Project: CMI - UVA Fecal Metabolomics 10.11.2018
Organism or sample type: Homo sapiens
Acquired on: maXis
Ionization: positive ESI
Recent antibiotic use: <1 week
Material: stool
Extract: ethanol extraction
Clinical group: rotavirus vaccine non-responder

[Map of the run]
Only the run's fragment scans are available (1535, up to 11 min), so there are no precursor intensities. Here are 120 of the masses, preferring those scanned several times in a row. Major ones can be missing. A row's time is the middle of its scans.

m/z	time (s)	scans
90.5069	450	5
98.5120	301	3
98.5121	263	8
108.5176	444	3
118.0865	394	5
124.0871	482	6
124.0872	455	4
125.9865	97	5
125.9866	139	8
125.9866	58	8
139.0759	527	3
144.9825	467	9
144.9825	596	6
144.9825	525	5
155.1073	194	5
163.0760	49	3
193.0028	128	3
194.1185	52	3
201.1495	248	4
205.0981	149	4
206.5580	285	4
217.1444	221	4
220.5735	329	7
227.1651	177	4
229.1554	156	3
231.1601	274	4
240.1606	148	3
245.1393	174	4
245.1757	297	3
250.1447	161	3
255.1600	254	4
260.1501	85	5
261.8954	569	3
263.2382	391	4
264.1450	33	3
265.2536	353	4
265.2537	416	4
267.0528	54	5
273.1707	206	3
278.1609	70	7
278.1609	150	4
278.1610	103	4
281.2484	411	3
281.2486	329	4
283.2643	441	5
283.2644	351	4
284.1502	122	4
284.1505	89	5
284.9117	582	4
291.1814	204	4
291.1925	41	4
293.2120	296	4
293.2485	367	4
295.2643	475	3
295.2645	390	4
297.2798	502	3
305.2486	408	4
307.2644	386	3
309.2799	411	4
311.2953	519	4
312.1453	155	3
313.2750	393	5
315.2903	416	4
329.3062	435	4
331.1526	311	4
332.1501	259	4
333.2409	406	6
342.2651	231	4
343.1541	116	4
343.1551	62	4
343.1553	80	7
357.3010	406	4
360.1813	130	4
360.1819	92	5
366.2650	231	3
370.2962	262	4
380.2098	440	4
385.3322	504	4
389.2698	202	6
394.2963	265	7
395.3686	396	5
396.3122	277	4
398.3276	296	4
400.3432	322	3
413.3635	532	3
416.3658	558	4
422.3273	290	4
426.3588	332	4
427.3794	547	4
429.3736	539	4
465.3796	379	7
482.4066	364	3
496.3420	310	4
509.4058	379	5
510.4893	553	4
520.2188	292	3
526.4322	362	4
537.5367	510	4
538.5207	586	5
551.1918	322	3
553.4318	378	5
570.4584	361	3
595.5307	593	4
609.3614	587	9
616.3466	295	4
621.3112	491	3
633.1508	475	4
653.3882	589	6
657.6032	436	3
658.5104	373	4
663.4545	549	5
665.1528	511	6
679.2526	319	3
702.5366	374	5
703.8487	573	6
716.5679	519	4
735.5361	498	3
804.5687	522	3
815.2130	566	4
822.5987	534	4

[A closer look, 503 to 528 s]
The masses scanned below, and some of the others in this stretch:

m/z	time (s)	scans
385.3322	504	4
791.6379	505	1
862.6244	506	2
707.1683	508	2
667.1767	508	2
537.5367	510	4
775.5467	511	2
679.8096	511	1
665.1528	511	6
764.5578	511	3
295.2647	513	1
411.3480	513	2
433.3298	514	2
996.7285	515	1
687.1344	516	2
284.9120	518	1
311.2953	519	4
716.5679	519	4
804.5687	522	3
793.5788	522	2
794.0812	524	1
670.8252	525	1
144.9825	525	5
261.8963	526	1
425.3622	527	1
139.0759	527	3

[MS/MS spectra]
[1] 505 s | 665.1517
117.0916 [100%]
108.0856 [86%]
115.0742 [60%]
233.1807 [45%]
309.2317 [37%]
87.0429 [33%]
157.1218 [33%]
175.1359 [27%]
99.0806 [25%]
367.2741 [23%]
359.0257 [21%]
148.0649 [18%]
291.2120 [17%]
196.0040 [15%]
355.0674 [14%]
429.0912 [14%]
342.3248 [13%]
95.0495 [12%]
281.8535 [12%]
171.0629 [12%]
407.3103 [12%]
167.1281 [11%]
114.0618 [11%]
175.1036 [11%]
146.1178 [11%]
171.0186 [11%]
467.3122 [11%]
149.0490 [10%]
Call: Low-mass fragments fit 146.1178 C7H16NO2+, 117.0916 C6H13O2+, 99.0806 C6H11O+, 95.0495 C6H7O+. Formula: undetermined. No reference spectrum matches.

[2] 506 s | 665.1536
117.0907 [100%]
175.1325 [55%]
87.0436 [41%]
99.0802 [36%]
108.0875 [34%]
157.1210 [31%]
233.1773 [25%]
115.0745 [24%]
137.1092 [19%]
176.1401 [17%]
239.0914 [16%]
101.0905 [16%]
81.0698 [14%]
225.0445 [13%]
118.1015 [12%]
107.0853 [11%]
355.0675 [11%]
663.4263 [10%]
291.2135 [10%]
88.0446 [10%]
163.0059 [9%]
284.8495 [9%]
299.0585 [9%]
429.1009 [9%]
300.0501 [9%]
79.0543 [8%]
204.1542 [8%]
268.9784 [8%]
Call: Low-mass fragments fit 107.0853 C8H11+, 81.0698 C6H9+, 79.0543 C6H7+. Formula: undetermined. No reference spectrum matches.

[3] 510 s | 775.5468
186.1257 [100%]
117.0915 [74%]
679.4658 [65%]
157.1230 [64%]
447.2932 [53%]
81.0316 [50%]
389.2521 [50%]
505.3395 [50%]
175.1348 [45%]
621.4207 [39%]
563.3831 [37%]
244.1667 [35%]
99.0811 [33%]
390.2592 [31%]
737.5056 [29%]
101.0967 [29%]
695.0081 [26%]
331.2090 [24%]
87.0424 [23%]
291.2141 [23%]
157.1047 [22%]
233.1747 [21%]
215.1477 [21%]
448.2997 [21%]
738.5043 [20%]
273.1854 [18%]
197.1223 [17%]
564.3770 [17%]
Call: Low-mass fragments fit 157.1230 C9H17O2+, 117.0915 C6H13O2+, 101.0967 C6H13O+, 99.0811 C6H11O+. Formula: undetermined. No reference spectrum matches.

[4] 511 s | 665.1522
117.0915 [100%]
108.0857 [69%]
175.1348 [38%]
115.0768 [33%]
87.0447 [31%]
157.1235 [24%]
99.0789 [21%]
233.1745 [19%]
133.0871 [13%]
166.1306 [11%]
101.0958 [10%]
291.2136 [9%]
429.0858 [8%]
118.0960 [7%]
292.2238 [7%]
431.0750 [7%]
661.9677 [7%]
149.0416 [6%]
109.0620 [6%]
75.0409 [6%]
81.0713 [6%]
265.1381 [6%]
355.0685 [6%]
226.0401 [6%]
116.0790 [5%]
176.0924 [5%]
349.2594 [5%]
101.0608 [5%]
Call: Low-mass fragments fit 117.0915 C6H13O2+, 87.0447 C4H7O2+. Formula: undetermined. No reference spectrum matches.

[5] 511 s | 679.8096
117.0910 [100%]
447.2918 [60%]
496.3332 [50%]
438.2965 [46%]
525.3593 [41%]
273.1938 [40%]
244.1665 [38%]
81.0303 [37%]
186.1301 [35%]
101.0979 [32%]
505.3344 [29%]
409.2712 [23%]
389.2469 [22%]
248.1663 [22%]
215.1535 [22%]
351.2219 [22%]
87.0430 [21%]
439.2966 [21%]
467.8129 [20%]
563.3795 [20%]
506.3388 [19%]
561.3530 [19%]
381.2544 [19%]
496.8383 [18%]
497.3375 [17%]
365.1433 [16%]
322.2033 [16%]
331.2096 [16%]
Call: Low-mass fragments fit 117.0910 C6H13O2+. Formula: undetermined. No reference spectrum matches.

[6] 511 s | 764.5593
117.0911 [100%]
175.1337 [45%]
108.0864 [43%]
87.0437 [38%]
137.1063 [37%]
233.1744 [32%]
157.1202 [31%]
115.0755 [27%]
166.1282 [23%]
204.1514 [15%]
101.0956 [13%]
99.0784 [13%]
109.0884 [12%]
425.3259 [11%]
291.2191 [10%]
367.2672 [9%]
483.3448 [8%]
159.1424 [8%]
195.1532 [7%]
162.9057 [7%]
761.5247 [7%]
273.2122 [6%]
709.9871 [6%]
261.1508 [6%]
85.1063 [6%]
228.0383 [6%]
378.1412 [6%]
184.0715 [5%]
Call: Ion formula probably C44H79NO7P+. A better scan would help confirm this.
Annotated peaks: m/z 87.0437 C4H7O2+ | m/z 101.0956 C6H13O+ | m/z 115.0755 C6H11O2+ | m/z 117.0911 C6H13O2+ | m/z 175.1337 C9H19O3+ | m/z 233.1744 C12H25O4+ | m/z 291.2191 C18H29NO2+• | m/z 483.3448 C24H52O7P+

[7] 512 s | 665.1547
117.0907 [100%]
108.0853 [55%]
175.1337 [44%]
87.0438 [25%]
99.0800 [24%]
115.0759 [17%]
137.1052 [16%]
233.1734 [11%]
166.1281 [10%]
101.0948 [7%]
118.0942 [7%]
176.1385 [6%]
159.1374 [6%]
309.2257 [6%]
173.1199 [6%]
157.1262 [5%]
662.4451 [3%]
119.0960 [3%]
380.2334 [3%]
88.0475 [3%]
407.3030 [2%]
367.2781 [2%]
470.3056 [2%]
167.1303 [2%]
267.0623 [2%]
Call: Low-mass fragments fit 115.0759 C6H11O2+, 87.0438 C4H7O2+. Formula: undetermined. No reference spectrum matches.

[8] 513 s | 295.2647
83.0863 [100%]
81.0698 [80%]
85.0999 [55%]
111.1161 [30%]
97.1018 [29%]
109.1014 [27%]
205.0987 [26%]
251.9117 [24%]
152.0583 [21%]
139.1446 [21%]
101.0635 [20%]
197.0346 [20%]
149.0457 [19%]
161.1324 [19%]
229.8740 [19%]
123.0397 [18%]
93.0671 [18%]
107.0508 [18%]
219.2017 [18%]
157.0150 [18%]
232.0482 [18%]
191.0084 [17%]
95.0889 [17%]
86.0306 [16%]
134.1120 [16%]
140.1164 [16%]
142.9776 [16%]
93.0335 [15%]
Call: Ion formula probably C19H35O2+. Much of the strong signal is not assigned to this ion.

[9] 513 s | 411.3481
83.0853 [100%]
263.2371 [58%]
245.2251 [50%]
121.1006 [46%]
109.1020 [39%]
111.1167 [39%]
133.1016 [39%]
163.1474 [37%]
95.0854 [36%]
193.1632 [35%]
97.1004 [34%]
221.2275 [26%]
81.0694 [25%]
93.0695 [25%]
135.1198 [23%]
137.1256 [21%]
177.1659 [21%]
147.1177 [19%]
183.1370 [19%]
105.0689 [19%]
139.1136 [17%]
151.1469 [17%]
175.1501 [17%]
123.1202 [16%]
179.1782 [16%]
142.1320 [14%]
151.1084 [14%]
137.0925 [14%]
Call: Ion formula probably C25H47O4+.

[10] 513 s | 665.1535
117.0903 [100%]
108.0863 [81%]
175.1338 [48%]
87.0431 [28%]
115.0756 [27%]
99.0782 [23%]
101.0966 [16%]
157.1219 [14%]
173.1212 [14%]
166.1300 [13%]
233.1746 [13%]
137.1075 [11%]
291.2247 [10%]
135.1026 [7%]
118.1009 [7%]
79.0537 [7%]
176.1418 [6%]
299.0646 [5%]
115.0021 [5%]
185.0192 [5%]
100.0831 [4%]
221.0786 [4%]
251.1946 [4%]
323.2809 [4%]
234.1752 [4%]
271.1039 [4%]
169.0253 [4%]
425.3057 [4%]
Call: Low-mass fragments fit 137.1075 C8H13N2+, 115.0756 C6H11O2+, 101.0966 C6H13O+. Formula: undetermined. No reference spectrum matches.

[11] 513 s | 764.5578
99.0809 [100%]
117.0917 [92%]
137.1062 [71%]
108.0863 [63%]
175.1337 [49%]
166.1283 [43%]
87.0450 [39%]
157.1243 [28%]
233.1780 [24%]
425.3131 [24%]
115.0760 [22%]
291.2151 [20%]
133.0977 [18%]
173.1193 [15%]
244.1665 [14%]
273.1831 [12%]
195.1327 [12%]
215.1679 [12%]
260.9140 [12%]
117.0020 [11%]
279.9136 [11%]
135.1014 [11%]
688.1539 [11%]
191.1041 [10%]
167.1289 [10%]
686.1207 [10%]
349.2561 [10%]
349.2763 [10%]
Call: Ion formula probably C44H79NO7P+. A better scan would help confirm this.

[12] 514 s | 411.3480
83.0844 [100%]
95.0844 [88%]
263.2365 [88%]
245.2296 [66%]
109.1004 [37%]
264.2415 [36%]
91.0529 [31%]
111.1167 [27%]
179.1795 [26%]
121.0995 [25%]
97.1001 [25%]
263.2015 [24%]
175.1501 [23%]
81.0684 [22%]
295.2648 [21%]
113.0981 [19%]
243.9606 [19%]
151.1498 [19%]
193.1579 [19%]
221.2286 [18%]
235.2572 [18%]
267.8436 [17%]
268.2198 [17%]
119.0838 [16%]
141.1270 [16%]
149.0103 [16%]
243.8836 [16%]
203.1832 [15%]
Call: Ion formula probably C25H47O4+. Much of the strong signal is not assigned to this ion.

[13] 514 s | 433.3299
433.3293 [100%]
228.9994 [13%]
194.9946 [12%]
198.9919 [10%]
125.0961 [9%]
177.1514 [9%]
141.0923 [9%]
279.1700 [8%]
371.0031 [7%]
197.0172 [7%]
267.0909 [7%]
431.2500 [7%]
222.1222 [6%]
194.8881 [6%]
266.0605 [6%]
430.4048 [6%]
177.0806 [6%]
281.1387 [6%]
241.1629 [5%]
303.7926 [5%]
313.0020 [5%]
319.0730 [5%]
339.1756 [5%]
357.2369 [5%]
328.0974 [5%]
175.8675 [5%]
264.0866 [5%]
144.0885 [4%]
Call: Ion formula probably C25H46NaO4+. This ion alone may not settle the call.

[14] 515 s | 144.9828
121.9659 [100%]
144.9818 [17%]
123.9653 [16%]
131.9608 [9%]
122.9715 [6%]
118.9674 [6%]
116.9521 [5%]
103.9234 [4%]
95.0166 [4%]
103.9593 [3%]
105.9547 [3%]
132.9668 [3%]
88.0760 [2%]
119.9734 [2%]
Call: Reads as inorganic or metal-containing ion.

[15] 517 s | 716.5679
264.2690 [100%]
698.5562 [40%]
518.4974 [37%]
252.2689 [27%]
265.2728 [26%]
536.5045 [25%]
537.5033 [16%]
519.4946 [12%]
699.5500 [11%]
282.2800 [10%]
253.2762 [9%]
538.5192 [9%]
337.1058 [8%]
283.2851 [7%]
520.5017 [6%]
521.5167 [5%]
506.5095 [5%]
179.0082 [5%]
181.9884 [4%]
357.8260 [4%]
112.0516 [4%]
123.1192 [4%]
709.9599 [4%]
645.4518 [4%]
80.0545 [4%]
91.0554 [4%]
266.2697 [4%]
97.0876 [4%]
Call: Tentatively the lipid HexCer 34:1;O3 (C40H77NO9, [M+H]+).
Annotated peaks: m/z 252.2689 C17H34N+ | m/z 264.2690 C18H34N+ | m/z 282.2800 C18H36NO+ | m/z 519.4946 C38H63+ | m/z 536.5045 C34H66NO3+ | m/z 537.5033 C38H65O+ | m/z 538.5192 C34H68NO3+ | m/z 698.5562 C40H76NO8+

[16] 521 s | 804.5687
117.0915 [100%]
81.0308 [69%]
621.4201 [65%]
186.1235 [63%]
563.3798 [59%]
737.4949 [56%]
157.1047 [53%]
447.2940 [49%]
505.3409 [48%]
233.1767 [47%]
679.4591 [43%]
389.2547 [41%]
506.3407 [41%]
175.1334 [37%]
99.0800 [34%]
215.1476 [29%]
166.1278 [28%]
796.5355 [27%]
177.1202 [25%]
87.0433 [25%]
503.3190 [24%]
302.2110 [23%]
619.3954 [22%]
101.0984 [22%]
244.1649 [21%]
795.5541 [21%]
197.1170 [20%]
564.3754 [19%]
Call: Low-mass fragments fit 117.0915 C6H13O2+. Formula: undetermined. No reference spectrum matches.

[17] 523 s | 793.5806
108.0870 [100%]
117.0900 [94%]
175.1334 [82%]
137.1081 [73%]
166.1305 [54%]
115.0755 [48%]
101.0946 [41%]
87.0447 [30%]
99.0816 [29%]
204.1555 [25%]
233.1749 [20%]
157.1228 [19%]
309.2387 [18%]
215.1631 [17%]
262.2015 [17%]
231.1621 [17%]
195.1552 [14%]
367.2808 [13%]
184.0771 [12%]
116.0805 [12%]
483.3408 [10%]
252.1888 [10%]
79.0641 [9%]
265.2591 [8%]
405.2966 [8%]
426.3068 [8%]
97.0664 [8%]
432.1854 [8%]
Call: Low-mass fragments fit 157.1228 C9H17O2+, 137.1081 C8H13N2+, 115.0755 C6H11O2+, 87.0447 C4H7O2+. Formula: undetermined. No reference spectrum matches.

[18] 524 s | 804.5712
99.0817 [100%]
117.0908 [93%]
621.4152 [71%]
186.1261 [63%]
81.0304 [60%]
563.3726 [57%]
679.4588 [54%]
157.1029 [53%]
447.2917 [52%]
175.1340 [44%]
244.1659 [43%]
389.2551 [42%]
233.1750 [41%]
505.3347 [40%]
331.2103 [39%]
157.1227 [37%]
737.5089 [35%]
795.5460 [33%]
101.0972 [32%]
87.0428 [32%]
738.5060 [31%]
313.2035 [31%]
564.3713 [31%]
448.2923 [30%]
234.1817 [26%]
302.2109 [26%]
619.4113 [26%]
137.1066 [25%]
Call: Low-mass fragments fit 157.1227 C9H17O2+. Formula: undetermined. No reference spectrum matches.

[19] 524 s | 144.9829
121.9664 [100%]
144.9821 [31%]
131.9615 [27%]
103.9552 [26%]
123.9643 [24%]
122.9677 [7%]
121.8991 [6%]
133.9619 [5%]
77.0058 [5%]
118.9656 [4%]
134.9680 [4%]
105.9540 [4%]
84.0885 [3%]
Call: Reads as inorganic or metal-containing ion.

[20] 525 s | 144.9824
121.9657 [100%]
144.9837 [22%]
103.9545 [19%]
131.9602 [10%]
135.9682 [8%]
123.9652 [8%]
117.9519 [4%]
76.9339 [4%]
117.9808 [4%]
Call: Reads as inorganic or metal-containing ion.

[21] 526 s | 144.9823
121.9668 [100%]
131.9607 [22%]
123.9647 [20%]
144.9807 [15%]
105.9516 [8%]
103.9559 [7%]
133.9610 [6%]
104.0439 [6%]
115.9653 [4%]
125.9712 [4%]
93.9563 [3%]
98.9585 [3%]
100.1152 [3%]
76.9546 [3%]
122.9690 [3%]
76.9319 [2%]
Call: Reads as inorganic or metal-containing ion.

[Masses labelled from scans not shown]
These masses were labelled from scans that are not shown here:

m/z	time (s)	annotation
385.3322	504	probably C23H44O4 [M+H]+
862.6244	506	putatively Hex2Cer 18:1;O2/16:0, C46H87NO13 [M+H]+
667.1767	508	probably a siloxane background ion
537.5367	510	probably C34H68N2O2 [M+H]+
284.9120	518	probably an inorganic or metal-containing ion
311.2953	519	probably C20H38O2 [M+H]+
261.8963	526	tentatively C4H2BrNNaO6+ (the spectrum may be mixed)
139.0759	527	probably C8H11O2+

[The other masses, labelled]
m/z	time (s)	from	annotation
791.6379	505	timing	probably [2M+Na]+ of the molecule that gives 385.3322 (C23H44O4)
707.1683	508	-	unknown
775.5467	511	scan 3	unknown
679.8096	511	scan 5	unknown
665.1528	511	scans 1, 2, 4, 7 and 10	unknown
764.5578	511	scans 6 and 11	tentatively C44H79NO7P+
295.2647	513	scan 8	tentatively C19H35O2+ (the spectrum may be mixed)
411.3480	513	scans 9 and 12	tentatively C25H47O4+
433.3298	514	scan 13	tentatively C25H46NaO4+
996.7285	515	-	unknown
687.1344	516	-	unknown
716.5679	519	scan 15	tentatively HexCer 34:1;O3, C40H77NO9 [M+H]+
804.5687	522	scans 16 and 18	unknown
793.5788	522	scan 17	unknown
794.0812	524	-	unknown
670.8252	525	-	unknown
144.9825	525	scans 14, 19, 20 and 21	probably an inorganic or metal-containing ion
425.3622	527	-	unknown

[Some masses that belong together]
- At 504 s, 2 masses probably come from one molecule, C23H44O4: 385.3322 [M+H]+ and 791.6379 [2M+Na]+.